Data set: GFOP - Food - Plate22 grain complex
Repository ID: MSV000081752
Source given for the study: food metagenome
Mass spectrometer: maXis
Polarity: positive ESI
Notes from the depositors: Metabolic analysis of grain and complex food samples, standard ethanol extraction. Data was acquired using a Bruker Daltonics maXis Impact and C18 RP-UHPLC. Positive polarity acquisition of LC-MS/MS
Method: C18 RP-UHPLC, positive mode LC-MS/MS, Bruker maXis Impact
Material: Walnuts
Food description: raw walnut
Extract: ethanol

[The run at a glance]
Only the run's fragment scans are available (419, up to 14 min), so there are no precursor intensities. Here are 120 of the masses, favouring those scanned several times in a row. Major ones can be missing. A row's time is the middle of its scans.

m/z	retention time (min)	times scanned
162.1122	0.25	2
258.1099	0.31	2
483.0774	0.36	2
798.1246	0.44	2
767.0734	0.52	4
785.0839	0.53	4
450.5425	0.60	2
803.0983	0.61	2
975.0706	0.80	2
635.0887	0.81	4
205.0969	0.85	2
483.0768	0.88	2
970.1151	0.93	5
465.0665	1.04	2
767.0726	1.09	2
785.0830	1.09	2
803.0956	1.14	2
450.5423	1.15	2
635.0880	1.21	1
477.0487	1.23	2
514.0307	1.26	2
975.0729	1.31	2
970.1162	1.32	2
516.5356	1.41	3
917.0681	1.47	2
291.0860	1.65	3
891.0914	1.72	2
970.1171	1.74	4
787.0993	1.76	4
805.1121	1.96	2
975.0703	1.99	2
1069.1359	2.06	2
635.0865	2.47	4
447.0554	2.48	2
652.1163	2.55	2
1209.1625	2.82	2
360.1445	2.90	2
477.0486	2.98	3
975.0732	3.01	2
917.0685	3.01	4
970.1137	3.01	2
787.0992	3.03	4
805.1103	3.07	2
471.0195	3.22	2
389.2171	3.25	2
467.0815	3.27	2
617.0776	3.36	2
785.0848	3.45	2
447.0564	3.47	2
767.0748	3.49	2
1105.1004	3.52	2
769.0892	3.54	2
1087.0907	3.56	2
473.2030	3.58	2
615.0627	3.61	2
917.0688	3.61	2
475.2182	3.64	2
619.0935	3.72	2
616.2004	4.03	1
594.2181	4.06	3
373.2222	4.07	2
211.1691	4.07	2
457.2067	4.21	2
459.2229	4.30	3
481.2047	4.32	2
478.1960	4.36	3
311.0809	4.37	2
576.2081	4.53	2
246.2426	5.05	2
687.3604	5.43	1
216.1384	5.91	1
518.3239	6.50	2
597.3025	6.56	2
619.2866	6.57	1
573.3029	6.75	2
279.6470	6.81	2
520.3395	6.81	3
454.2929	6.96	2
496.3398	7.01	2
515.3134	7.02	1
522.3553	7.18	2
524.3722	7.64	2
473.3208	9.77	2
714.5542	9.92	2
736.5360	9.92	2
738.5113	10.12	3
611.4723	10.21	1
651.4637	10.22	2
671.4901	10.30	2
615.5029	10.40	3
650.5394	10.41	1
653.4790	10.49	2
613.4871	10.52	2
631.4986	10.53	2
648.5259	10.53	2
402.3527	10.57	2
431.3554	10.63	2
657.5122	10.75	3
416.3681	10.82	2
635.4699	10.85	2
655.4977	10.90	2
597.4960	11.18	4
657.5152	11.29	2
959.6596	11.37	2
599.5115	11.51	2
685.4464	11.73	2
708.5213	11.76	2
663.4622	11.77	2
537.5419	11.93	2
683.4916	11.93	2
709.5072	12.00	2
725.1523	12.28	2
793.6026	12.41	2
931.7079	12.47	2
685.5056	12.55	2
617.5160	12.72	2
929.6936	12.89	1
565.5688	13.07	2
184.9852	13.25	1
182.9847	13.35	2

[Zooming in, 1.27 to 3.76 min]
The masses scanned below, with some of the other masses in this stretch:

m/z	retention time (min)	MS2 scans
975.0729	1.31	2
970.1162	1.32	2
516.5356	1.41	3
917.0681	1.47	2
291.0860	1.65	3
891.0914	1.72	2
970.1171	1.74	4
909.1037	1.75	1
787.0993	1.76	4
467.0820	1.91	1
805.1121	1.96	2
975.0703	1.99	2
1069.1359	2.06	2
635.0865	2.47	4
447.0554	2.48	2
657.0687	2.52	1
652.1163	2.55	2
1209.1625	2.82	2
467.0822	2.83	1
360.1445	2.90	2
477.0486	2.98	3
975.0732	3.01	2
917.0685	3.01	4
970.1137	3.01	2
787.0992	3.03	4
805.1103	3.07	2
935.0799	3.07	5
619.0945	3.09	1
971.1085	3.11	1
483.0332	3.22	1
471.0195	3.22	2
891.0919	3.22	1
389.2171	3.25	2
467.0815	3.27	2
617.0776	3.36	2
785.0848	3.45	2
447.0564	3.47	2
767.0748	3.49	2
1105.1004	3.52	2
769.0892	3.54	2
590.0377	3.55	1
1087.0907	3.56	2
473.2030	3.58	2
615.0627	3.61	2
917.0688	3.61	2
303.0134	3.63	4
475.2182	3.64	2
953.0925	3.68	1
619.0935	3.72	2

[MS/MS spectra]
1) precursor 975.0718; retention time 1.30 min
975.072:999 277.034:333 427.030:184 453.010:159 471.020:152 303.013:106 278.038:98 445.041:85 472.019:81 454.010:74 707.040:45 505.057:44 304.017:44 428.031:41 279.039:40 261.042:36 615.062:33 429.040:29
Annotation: Ion C41H28NaO27+, likely [M+Na]+ of C41H28O27; structure open. (p = 0.94). Class: Tannins.
Annotated peaks: m/z 975.072 C41H28NaO27+ (precursor) | m/z 615.062 C27H19O17+ | m/z 471.020 C21H11O13+ | m/z 427.030 C20H11O11+ | m/z 277.034 C13H9O7+
Candidates for C41H28O27 [M+Na]+, with the chance of each: 7% O=CC1OC(=O)c2cc(O)c(O)c(O)c2-c2c(cc(O)c(O)c2O)C(=O)OC1C1OC(=O)c2cc(O)c(O)c(O)c2-c2c(cc(Oc3c(C(=O)O)cc(O)c(O)c3O)c(O)c2O)C(=O)OCC1O | 5% O=CC1OC(=O)c2cc(O)c(O)c(O)c2-c2c(cc(O)c(O)c2O)C(=O)OC1C1OC(=O)c2cc(O)c(O)c(O)c2-c2c(cc(O)c(Oc3c(C(=O)O)cc(O)c(O)c3O)c2O)C(=O)OCC1O | 4% O=C(O)c1cc(O)c(O)c(O)c1Oc1cc2c(c(O)c1O)-c1c(cc(O)c(O)c1O)C(=O)OCC1OC(O)C3OC(=O)c4cc(O)c(O)c(O)c4-c4c(cc(O)c(O)c4O)C(=O)OC3C1OC2=O | 4% O=COc1cc(O)c(O)c(O)c1Oc1cc2c(c(O)c1O)-c1c(cc(O)c(O)c1O)C(=O)OC1C(COC2=O)OC(O)C2OC(=O)c3cc(O)c(O)c(O)c3-c3c(cc(O)c(O)c3O)C(=O)OC21 | 4% O=C(O)c1cc(O)c(O)c(O)c1Oc1cc2c(c(O)c1O)-c1c(cc(O)c(O)c1O)C(=O)OC1C(COC2=O)OC(O)C2OC(=O)c3cc(O)c(O)c(O)c3-c3c(cc(O)c(O)c3O)C(=O)OC21 | 76% not listed

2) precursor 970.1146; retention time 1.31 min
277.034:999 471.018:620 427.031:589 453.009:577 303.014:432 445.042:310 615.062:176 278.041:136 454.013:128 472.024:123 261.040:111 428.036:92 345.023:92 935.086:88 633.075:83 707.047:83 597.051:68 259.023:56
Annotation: Appears at about the same time as scan 1, and together they fit one molecule, C41H28O27, as [M+Na]+ there and [M+NH4]+ here. So this ion is probably C41H32NO27+.
Annotated peaks: m/z 615.062 C27H19O17+ | m/z 597.051 C27H17O16+ | m/z 471.018 C21H11O13+ | m/z 345.023 C16H9O9+ | m/z 278.041 C13H10O7+• | m/z 277.034 C13H9O7+ | m/z 261.040 C13H9O6+ | m/z 259.023 C13H7O6+

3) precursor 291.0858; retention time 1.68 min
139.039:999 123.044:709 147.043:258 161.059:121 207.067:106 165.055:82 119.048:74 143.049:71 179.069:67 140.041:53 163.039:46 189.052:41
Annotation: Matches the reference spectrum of epicatechin. Formula C15H14O6, ion [M+H]+, structure Oc1cc(O)c2c(c1)OC(c1ccc(O)c(O)c1)C(O)C2. The spectrum does not separate it from 3`,4,4`,5,7-Pentahydroxyflavan (Oc1cc(O)c2c(c1)OC(c1ccc(O)c(O)c1)CC2O).
Annotated peaks: m/z 165.055 C9H9O3+ | m/z 163.039 C9H7O3+ | m/z 161.059 C10H9O2+ | m/z 147.043 C9H7O2+ | m/z 143.049 C10H7O+ | m/z 139.039 C7H7O3+ | m/z 123.044 C7H7O2+ | m/z 119.048 C8H7O+

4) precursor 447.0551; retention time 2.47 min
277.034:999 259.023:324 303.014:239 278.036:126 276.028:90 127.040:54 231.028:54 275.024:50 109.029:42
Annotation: Ion formula C20H15O12+; adduct and structure open. (p = 0.91).
Annotated peaks: m/z 277.034 C13H9O7+ | m/z 259.023 C13H7O6+ | m/z 231.028 C12H7O5+ | m/z 127.040 C6H7O3+

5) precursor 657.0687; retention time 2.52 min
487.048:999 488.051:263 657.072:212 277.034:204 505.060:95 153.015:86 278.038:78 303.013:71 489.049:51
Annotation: Ion C27H22NaO18+, likely [M+Na]+ of C27H22O18; structure open. (p = 1.00). Class: Tannins.
Annotated peaks: m/z 657.072 C27H22NaO18+ (precursor) | m/z 487.048 C20H16NaO13+ | m/z 277.034 C13H9O7+ | m/z 153.015 C5H6NaO4+
Candidates for C27H22O18 [M+Na]+, with the chance of each: 11% Corilagin, O=C(OC1OC2COC(=O)c3cc(O)c(O)c(O)c3-c3c(cc(O)c(O)c3O)C(=O)OC(C2O)C1O)c1cc(O)c(O)c(O)c1 | 8% O=C(OC(C(=O)CO)C1OC(=O)c2cc(O)c(O)c(O)c2-c2c(cc(O)c(O)c2O)C(=O)OCC1O)c1cc(O)c(O)c(O)c1 | 6% sanguiin h4, O=C(OC1OC(CO)C(O)C2OC(=O)c3cc(O)c(O)c(O)c3-c3c(cc(O)c(O)c3O)C(=O)OC12)c1cc(O)c(O)c(O)c1 | 4% Strictinin, O=C(OC1OC2COC(=O)c3cc(O)c(O)c(O)c3-c3c(cc(O)c(O)c3O)C(=O)OC2C(O)C1O)c1cc(O)c(O)c(O)c1 | 4% Phyllanemblinin B, O=C(OC1OC(CO)C2OC(=O)c3cc(O)c(O)c(O)c3-c3c(cc(O)c(O)c3O)C(=O)OC1C2O)c1cc(O)c(O)c(O)c1 | 67% not listed

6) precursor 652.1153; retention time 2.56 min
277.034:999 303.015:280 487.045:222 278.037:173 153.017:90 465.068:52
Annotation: Ion formula C27H26NO18+; adduct and structure open. (p = 0.99). Class: Tannins.
Annotated peaks: m/z 487.045 C14H17NO18+• | m/z 277.034 C13H9O7+

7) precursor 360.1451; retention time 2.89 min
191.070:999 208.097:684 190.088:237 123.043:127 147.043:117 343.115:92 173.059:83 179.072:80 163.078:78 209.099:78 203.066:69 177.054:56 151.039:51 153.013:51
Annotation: Ion C19H22NO6+, likely [M+H]+ of C19H21NO6; structure open. (p = 0.96). Class: Flavonoids.
Annotated peaks: m/z 208.097 C11H14NO3+ | m/z 191.070 C11H11O3+ | m/z 177.054 C10H9O3+ | m/z 173.059 C11H9O2+ | m/z 151.039 C8H7O3+ | m/z 147.043 C9H7O2+ | m/z 123.043 C7H7O2+
Candidates for C19H21NO6 [M+H]+, with the chance of each: 12% Oc1ccc(C2Oc3cc(O)c(C4CCCN4)c(O)c3CC2O)cc1O (in silico) | 3% Oc1ccc(C2Oc3c(c(O)cc(O)c3C3CCCN3)CC2O)cc1O (in silico) | 85% not listed

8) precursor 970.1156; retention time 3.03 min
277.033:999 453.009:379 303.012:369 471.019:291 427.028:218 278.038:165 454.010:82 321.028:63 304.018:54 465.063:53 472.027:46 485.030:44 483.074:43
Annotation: Tentatively O=C(O)c1cc(O)c(O)c(O)c1Oc1c(O)cc2c(c1O)-c1c(cc(O)c(O)c1O)C(=O)OC1C(COC2=O)OC(O)C2OC(=O)c3cc(O)c(O)c(O)c3-c3c(cc(O)c(O)c3O)C(=O)OC21 or a related isomer (C41H28O27, [M+NH4]+). (p = 0.52). Class: Tannins.
Annotated peaks: m/z 471.019 C21H11O13+ | m/z 427.028 C20H11O11+ | m/z 277.033 C13H9O7+

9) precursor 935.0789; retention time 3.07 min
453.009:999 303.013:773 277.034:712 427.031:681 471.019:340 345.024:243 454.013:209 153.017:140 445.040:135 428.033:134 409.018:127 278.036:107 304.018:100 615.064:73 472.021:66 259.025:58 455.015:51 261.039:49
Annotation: Tentatively O=C1Oc2cc3c(c(O)c2O)-c2c(cc(O)c(O)c2O)C(=O)OC2C(O)OC4COC(=O)c5cc(c(O)c(O)c5-c5c(cc(O)c(O)c5O)C(=O)OC4C2OC3=O)Oc2c1cc(O)c(O)c2O or a related isomer (C41H26O26, [M+H]+). (p = 0.51). Class: Tannins.
Annotated peaks: m/z 471.019 C21H11O13+ | m/z 445.040 C20H13O12+ | m/z 427.031 C20H11O11+ | m/z 345.024 C16H9O9+ | m/z 277.034 C13H9O7+ | m/z 261.039 C13H9O6+ | m/z 153.017 C7H5O4+

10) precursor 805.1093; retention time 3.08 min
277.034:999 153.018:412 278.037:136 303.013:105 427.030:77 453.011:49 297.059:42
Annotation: Ion C34H29O23+, likely [M+H]+ of C34H28O23; structure open. (p = 0.77). Class: Tannins.
Annotated peaks: m/z 427.030 C20H11O11+ | m/z 297.059 C13H13O8+ | m/z 277.034 C13H9O7+ | m/z 153.018 C7H5O4+

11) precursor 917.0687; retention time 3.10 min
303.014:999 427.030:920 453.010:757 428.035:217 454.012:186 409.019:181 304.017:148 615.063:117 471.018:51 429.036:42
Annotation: Comes out with scan 8, and together they fit one molecule, C41H28O27, as [M+NH4]+ there and [M+H-2H2O]+ here. The ion is then C41H25O25+.
Annotated peaks: m/z 471.018 C21H11O13+ | m/z 427.030 C20H11O11+
Candidates for C41H26O26 [M+H-H2O]+, with the chance of each: 7% Alnusiin, O=C1OCC2OC(O)C3OC(=O)c4cc(O)c(O)c(O)c4-c4c(cc(O)c(O)c4O)C(=O)OC3C2OC(=O)c2cc(O)c(O)c3oc(=O)c4cc(O)c(c(O)c4c23)Oc2c1cc(O)c(O)c2O | 4% O=C1Oc2cc3c(c(O)c2O)-c2c(cc(O)c(O)c2O)C(=O)OC2C(O)OC4COC(=O)c5cc(c(O)c(O)c5-c5c(cc(O)c(O)c5O)C(=O)OC4C2OC3=O)Oc2c1cc(O)c(O)c2O | 89% not listed

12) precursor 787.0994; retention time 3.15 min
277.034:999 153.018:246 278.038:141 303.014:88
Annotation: Elutes with scan 10, and the two masses fit one molecule, C34H28O23, as [M+H]+ there and [M+H-H2O]+ here. The ion is then C34H27O22+.
Annotated peaks: m/z 277.034 C13H9O7+ | m/z 153.018 C7H5O4+
Candidates for C34H26O22 [M+H]+, with the chance of each: 11% Tellimagrandin I, O=C(OC1C(O)OC2COC(=O)c3cc(O)c(O)c(O)c3-c3c(cc(O)c(O)c3O)C(=O)OC2C1OC(=O)c1cc(O)c(O)c(O)c1)c1cc(O)c(O)c(O)c1 | 4% O=C(OCC1OC(OC(=O)c2cc(O)c(O)c(O)c2)C(O)C2OC(=O)c3cc(O)c(O)c(O)c3-c3c(cc(O)c(O)c3O)C(=O)OC12)c1cc(O)c(O)c(O)c1 | 85% not listed

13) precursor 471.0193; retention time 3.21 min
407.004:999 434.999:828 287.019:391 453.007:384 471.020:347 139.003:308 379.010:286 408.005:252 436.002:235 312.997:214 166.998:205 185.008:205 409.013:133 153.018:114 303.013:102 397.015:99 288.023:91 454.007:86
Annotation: Ion formula C21H11O13+; adduct and structure open. (p = 0.99)

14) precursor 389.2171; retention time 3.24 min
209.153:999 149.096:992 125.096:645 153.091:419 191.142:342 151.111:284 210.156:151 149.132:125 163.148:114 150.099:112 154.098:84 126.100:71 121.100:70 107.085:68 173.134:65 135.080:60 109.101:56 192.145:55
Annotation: Ion C19H33O8+, likely [M+H]+ of C19H32O8; structure open. (p = 0.99).
Annotated peaks: m/z 209.153 C13H21O2+ | m/z 191.142 C13H19O+ | m/z 163.148 C12H19+ | m/z 153.091 C9H13O2+ | m/z 151.111 C10H15O+ | m/z 149.132 C11H17+ | m/z 149.096 C10H13O+ | m/z 135.080 C9H11O+ | m/z 125.096 C8H13O+ | m/z 121.100 C9H13+ | m/z 109.101 C8H13+ | m/z 107.085 C8H11+

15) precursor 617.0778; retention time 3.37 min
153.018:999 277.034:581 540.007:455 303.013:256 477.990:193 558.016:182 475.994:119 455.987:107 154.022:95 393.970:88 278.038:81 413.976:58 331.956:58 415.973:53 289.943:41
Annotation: Likely Corilagin, O=C(OC1OC2COC(=O)c3cc(O)c(O)c(O)c3-c3c(cc(O)c(O)c3O)C(=O)OC(C2O)C1O)c1cc(O)c(O)c(O)c1 or a close isomer (C27H22O18, [M+H-H2O]+). (p = 0.72). Class: Tannins.
Annotated peaks: m/z 277.034 C13H9O7+ | m/z 153.018 C7H5O4+
Candidates for C27H22O18 [M+H-H2O]+, with the chance of each: 31% Corilagin, O=C(OC1OC2COC(=O)c3cc(O)c(O)c(O)c3-c3c(cc(O)c(O)c3O)C(=O)OC(C2O)C1O)c1cc(O)c(O)c(O)c1 | 69% not listed

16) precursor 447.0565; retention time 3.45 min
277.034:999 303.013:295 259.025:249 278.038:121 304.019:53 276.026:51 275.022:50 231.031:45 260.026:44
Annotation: Ion formula C20H15O12+; adduct and structure open. (p = 0.91). Class: Tannins.
Annotated peaks: m/z 277.034 C13H9O7+

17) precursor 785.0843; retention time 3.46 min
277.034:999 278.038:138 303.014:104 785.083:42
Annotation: Ion C34H25O22+, likely [M+H]+ of C34H24O22; structure open. (p = 0.98).
Annotated peaks: m/z 785.083 C34H25O22+ (precursor) | m/z 277.034 C13H9O7+

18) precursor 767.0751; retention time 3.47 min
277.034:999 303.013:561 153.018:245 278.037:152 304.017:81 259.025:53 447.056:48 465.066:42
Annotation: Elutes with scan 17, and the two masses fit one molecule, C34H24O22, as [M+H]+ there and [M+H-H2O]+ here. The ion is then C34H23O21+.
Annotated peaks: m/z 447.056 C20H15O12+ | m/z 277.034 C13H9O7+

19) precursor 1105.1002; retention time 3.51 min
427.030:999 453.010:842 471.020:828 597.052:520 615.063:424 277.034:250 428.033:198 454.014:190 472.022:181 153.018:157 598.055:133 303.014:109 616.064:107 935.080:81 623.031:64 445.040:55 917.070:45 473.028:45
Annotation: Ion formula probably C48H33O31+. Another ion of the same compound would help confirm this. (p = 0.65).
Annotated peaks: m/z 935.080 C41H27O26+ | m/z 623.031 C28H15O17+ | m/z 471.020 C21H11O13+ | m/z 445.040 C20H13O12+ | m/z 427.030 C20H11O11+ | m/z 277.034 C13H9O7+ | m/z 153.018 C7H5O4+

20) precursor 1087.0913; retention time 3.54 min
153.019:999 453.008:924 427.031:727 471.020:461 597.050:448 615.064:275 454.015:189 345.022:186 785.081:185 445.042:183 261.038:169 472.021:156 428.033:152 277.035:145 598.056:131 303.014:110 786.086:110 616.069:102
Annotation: Ion C48H31O30+, likely [M+H]+ of C48H30O30; structure open. (p = 0.78). Class: Tannins.
Annotated peaks: m/z 786.086 C41H22O17+• | m/z 471.020 C21H11O13+ | m/z 345.022 C16H9O9+ | m/z 277.035 C13H9O7+ | m/z 261.038 C13H9O6+ | m/z 153.019 C7H5O4+

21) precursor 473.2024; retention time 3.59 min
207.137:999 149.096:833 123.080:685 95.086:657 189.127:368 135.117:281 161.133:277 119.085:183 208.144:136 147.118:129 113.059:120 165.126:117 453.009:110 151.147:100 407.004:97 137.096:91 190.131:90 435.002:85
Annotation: Ion C22H33O11+, likely [M+H]+ of C22H32O11; structure open. (p = 0.90).
Annotated peaks: m/z 207.137 C13H19O2+ | m/z 189.127 C13H17O+ | m/z 165.126 C11H17O+ | m/z 161.133 C12H17+ | m/z 149.096 C10H13O+ | m/z 137.096 C9H13O+ | m/z 135.117 C10H15+ | m/z 123.080 C8H11O+ | m/z 119.085 C9H11+ | m/z 113.059 C6H9O2+ | m/z 95.086 C7H11+

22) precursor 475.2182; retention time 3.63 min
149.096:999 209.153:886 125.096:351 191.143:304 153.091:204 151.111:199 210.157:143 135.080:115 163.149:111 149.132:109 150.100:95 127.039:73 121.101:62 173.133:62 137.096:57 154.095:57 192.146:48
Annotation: Ion C22H35O11+, likely [M+H]+ of C22H34O11; structure open. (p = 0.81).
Annotated peaks: m/z 209.153 C13H21O2+ | m/z 191.143 C13H19O+ | m/z 173.133 C13H17+ | m/z 163.149 C12H19+ | m/z 153.091 C9H13O2+ | m/z 151.111 C10H15O+ | m/z 149.132 C11H17+ | m/z 149.096 C10H13O+ | m/z 137.096 C9H13O+ | m/z 135.080 C9H11O+ | m/z 127.039 C6H7O3+ | m/z 125.096 C8H13O+ | m/z 121.101 C9H13+

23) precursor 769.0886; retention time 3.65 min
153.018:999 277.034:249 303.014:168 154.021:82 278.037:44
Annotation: Ion formula C34H25O21+; adduct and structure open. (p = 0.98). Class: Tannins.
Annotated peaks: m/z 277.034 C13H9O7+ | m/z 153.018 C7H5O4+

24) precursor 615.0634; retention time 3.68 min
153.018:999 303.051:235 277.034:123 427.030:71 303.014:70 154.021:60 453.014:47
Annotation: Ion formula C27H19O17+; adduct and structure open. (p = 0.94). Class: Tannins.
Annotated peaks: m/z 427.030 C20H11O11+ | m/z 303.051 C15H11O7+ | m/z 277.034 C13H9O7+ | m/z 153.018 C7H5O4+

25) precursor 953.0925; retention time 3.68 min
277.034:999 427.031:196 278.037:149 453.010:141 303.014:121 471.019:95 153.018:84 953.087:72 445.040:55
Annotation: Tentatively O=C(O)c1cc(O)c(O)c(O)c1Oc1cc2c(c(O)c1O)-c1c(cc(O)c(O)c1O)C(=O)OCC1OC(O)C3OC(=O)c4cc(O)c(O)c(O)c4-c4c(cc(O)c(O)c4O)C(=O)OC3C1OC2=O or a related isomer (C41H28O27, [M+H]+). (p = 0.52). Class: Tannins.
Annotated peaks: m/z 953.087 C41H29O27+ (precursor) | m/z 471.019 C21H11O13+ | m/z 445.040 C20H13O12+ | m/z 427.031 C20H11O11+ | m/z 277.034 C13H9O7+ | m/z 153.018 C7H5O4+

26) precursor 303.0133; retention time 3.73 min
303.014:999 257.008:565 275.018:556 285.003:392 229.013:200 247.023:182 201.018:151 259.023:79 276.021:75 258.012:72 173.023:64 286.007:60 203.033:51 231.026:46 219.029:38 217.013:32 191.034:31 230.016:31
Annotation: [M+H]+, C14H6O8, O=c1oc2c(O)c(O)cc3c(=O)oc4c(O)c(O)cc1c4c23, Ellagic acid [level 2].
Annotated peaks: m/z 303.014 C14H7O8+ (precursor) | m/z 275.018 C13H7O7+ (CO lost) | m/z 259.023 C13H7O6+ (CO2 lost) | m/z 247.023 C12H7O6+ (C2O2 lost) | m/z 219.029 C11H7O5+ (C3O3 lost) | m/z 203.033 C11H7O4+ (C3O4 lost)

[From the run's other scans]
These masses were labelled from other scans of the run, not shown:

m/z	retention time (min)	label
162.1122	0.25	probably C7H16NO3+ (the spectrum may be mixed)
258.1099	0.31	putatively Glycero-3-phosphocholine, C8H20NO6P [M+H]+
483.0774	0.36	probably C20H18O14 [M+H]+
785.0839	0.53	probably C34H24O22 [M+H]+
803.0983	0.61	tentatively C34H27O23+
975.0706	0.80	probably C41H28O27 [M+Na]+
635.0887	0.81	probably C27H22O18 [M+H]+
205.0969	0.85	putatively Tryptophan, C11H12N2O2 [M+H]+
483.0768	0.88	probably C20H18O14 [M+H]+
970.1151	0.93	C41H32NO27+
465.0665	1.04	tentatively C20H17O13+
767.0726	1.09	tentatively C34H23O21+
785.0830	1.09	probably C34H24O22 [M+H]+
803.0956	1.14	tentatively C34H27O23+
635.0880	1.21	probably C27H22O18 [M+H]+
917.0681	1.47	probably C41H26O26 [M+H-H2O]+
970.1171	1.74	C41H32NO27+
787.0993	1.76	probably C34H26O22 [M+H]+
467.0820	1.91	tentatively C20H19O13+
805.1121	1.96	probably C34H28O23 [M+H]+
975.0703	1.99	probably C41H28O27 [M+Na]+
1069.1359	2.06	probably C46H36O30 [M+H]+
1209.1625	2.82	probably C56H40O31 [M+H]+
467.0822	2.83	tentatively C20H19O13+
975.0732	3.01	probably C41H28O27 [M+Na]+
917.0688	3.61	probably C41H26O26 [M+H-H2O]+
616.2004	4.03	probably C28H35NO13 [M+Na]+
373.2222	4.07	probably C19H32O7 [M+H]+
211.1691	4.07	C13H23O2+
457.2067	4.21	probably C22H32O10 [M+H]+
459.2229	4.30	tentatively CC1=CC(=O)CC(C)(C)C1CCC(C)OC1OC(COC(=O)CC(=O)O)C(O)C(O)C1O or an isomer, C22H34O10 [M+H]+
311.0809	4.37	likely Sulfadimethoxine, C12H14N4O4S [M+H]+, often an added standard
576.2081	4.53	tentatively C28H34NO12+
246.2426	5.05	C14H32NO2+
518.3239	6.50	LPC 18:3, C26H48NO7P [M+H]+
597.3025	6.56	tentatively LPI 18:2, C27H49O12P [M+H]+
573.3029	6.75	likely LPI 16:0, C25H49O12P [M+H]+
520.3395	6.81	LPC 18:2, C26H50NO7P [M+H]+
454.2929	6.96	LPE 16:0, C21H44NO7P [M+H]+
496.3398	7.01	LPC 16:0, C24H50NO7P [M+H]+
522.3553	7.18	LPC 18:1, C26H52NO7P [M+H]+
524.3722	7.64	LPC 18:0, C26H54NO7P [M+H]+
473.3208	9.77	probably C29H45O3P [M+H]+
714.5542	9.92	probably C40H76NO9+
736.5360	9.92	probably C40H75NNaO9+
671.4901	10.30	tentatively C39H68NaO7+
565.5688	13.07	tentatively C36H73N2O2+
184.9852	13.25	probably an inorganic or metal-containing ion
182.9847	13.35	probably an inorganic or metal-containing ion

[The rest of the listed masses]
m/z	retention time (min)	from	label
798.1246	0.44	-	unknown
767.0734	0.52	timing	probably [M+H-H2O]+ of the molecule that gives 785.0839 (C34H24O22)
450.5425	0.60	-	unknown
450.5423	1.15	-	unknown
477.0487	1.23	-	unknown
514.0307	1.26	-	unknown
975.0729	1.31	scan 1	probably C41H28O27 [M+Na]+
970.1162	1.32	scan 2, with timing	probably [M+NH4]+ of the molecule that gives 975.0729 (C41H28O27)
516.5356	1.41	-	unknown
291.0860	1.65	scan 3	putatively epicatechin or an isomer, C15H14O6 [M+H]+
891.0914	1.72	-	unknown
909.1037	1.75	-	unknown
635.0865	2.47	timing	probably [M+H]+ of the molecule that gives 657.0687 (C27H22O18)
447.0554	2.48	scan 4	C20H15O12+
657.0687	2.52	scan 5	probably C27H22O18 [M+Na]+
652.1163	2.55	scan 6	C27H26NO18+
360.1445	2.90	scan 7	probably C19H21NO6 [M+H]+
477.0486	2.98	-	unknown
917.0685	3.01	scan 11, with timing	probably [M+H-2H2O]+ of the molecule that gives 970.1137 (C41H28O27)
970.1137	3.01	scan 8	tentatively O=C(O)c1cc(O)c(O)c(O)c1Oc1c(O)cc2c(c1O)-c1c(cc(O)c(O)c1O)C(=O)OC1C(COC2=O)OC(O)C2OC(=O)c3cc(O)c(O)c(O)c3-c3c(cc(O)c(O)c3O)C(=O)OC21 or an isomer, C41H28O27 [M+NH4]+
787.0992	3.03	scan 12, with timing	probably [M+H-H2O]+ of the molecule that gives 805.1103 (C34H28O23)
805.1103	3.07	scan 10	probably C34H28O23 [M+H]+
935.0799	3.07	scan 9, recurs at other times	tentatively O=C1Oc2cc3c(c(O)c2O)-c2c(cc(O)c(O)c2O)C(=O)OC2C(O)OC4COC(=O)c5cc(c(O)c(O)c5-c5c(cc(O)c(O)c5O)C(=O)OC4C2OC3=O)Oc2c1cc(O)c(O)c2O or an isomer, C41H26O26 [M+H]+ (perhaps background, or a peak's tail)
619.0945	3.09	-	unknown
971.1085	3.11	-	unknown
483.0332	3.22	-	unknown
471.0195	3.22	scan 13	C21H11O13+
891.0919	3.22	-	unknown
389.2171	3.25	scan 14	probably C19H32O8 [M+H]+
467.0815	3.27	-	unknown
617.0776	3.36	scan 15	likely Corilagin or an isomer, C27H22O18 [M+H-H2O]+
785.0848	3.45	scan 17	probably C34H24O22 [M+H]+
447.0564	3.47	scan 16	C20H15O12+
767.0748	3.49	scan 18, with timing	probably [M+H-H2O]+ of the molecule that gives 785.0848 (C34H24O22)
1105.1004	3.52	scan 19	tentatively C48H33O31+
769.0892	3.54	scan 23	C34H25O21+
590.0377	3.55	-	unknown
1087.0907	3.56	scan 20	probably C48H30O30 [M+H]+
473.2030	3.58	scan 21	probably C22H32O11 [M+H]+
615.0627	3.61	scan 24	C27H19O17+
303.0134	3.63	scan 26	putatively Ellagic acid, C14H6O8 [M+H]+
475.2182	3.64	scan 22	probably C22H34O11 [M+H]+
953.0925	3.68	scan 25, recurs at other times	tentatively O=C(O)c1cc(O)c(O)c(O)c1Oc1cc2c(c(O)c1O)-c1c(cc(O)c(O)c1O)C(=O)OCC1OC(O)C3OC(=O)c4cc(O)c(O)c(O)c4-c4c(cc(O)c(O)c4O)C(=O)OC3C1OC2=O or an isomer, C41H28O27 [M+H]+ (perhaps background, or a peak's tail)
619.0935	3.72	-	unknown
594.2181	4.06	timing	probably [M+H]+ of the molecule that gives 616.2004 (C28H35NO13)
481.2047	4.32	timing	probably [M+Na]+ of the molecule that gives 459.2229 (C22H34O10)
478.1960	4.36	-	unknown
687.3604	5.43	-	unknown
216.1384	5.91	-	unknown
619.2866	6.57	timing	probably [M+Na]+ of the molecule that gives 597.3025 (tentatively LPI 18:2)
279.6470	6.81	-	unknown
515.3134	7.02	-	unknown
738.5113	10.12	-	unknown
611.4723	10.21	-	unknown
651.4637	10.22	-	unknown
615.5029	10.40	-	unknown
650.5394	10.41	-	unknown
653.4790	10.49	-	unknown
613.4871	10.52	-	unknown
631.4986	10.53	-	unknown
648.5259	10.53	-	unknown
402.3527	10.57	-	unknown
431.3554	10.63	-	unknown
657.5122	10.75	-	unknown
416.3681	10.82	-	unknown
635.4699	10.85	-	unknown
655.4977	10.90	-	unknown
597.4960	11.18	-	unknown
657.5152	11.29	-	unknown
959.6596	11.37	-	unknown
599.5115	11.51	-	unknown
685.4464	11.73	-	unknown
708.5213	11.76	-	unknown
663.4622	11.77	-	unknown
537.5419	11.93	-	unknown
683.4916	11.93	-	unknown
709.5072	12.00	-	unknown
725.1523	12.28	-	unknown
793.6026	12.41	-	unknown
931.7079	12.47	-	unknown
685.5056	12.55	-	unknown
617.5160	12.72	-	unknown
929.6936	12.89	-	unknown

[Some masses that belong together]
- At 0.53 min, 2 masses probably come from one molecule, C34H24O22: 785.0839 [M+H]+ and 767.0734 [M+H-H2O]+.
- At 1.31 min, 2 masses probably come from one molecule, C41H28O27: 975.0729 [M+Na]+ and 970.1162 [M+NH4]+.
- At 2.52 min, 2 masses probably come from one molecule, C27H22O18: 657.0687 [M+Na]+ and 635.0865 [M+H]+.
- At 3.01 min, 2 masses probably come from one molecule, tentatively O=C(O)c1cc(O)c(O)c(O)c1Oc1c(O)cc2c(c1O)-c1c(cc(O)c(O)c1O)C(=O)OC1C(COC2=O)OC(O)C2OC(=O)c3cc(O)c(O)c(O)c3-c3c(cc(O)c(O)c3O)C(=O)OC21 or an isomer (C41H28O27): 970.1137 [M+NH4]+ and 917.0685 [M+H-2H2O]+.
- At 3.07 min, 2 masses probably come from one molecule, C34H28O23: 805.1103 [M+H]+ and 787.0992 [M+H-H2O]+.
- At 3.45 min, 2 masses probably come from one molecule, C34H24O22: 785.0848 [M+H]+ and 767.0748 [M+H-H2O]+.
- At 4.03 min, 2 masses probably come from one molecule, C28H35NO13: 616.2004 [M+Na]+ and 594.2181 [M+H]+.
- At 4.30 min, 2 masses probably come from one molecule, tentatively CC1=CC(=O)CC(C)(C)C1CCC(C)OC1OC(COC(=O)CC(=O)O)C(O)C(O)C1O or an isomer (C22H34O10): 459.2229 [M+H]+ and 481.2047 [M+Na]+.
- At 6.56 min, 2 masses probably come from one molecule, tentatively LPI 18:2 (C27H49O12P): 597.3025 [M+H]+ and 619.2866 [M+Na]+.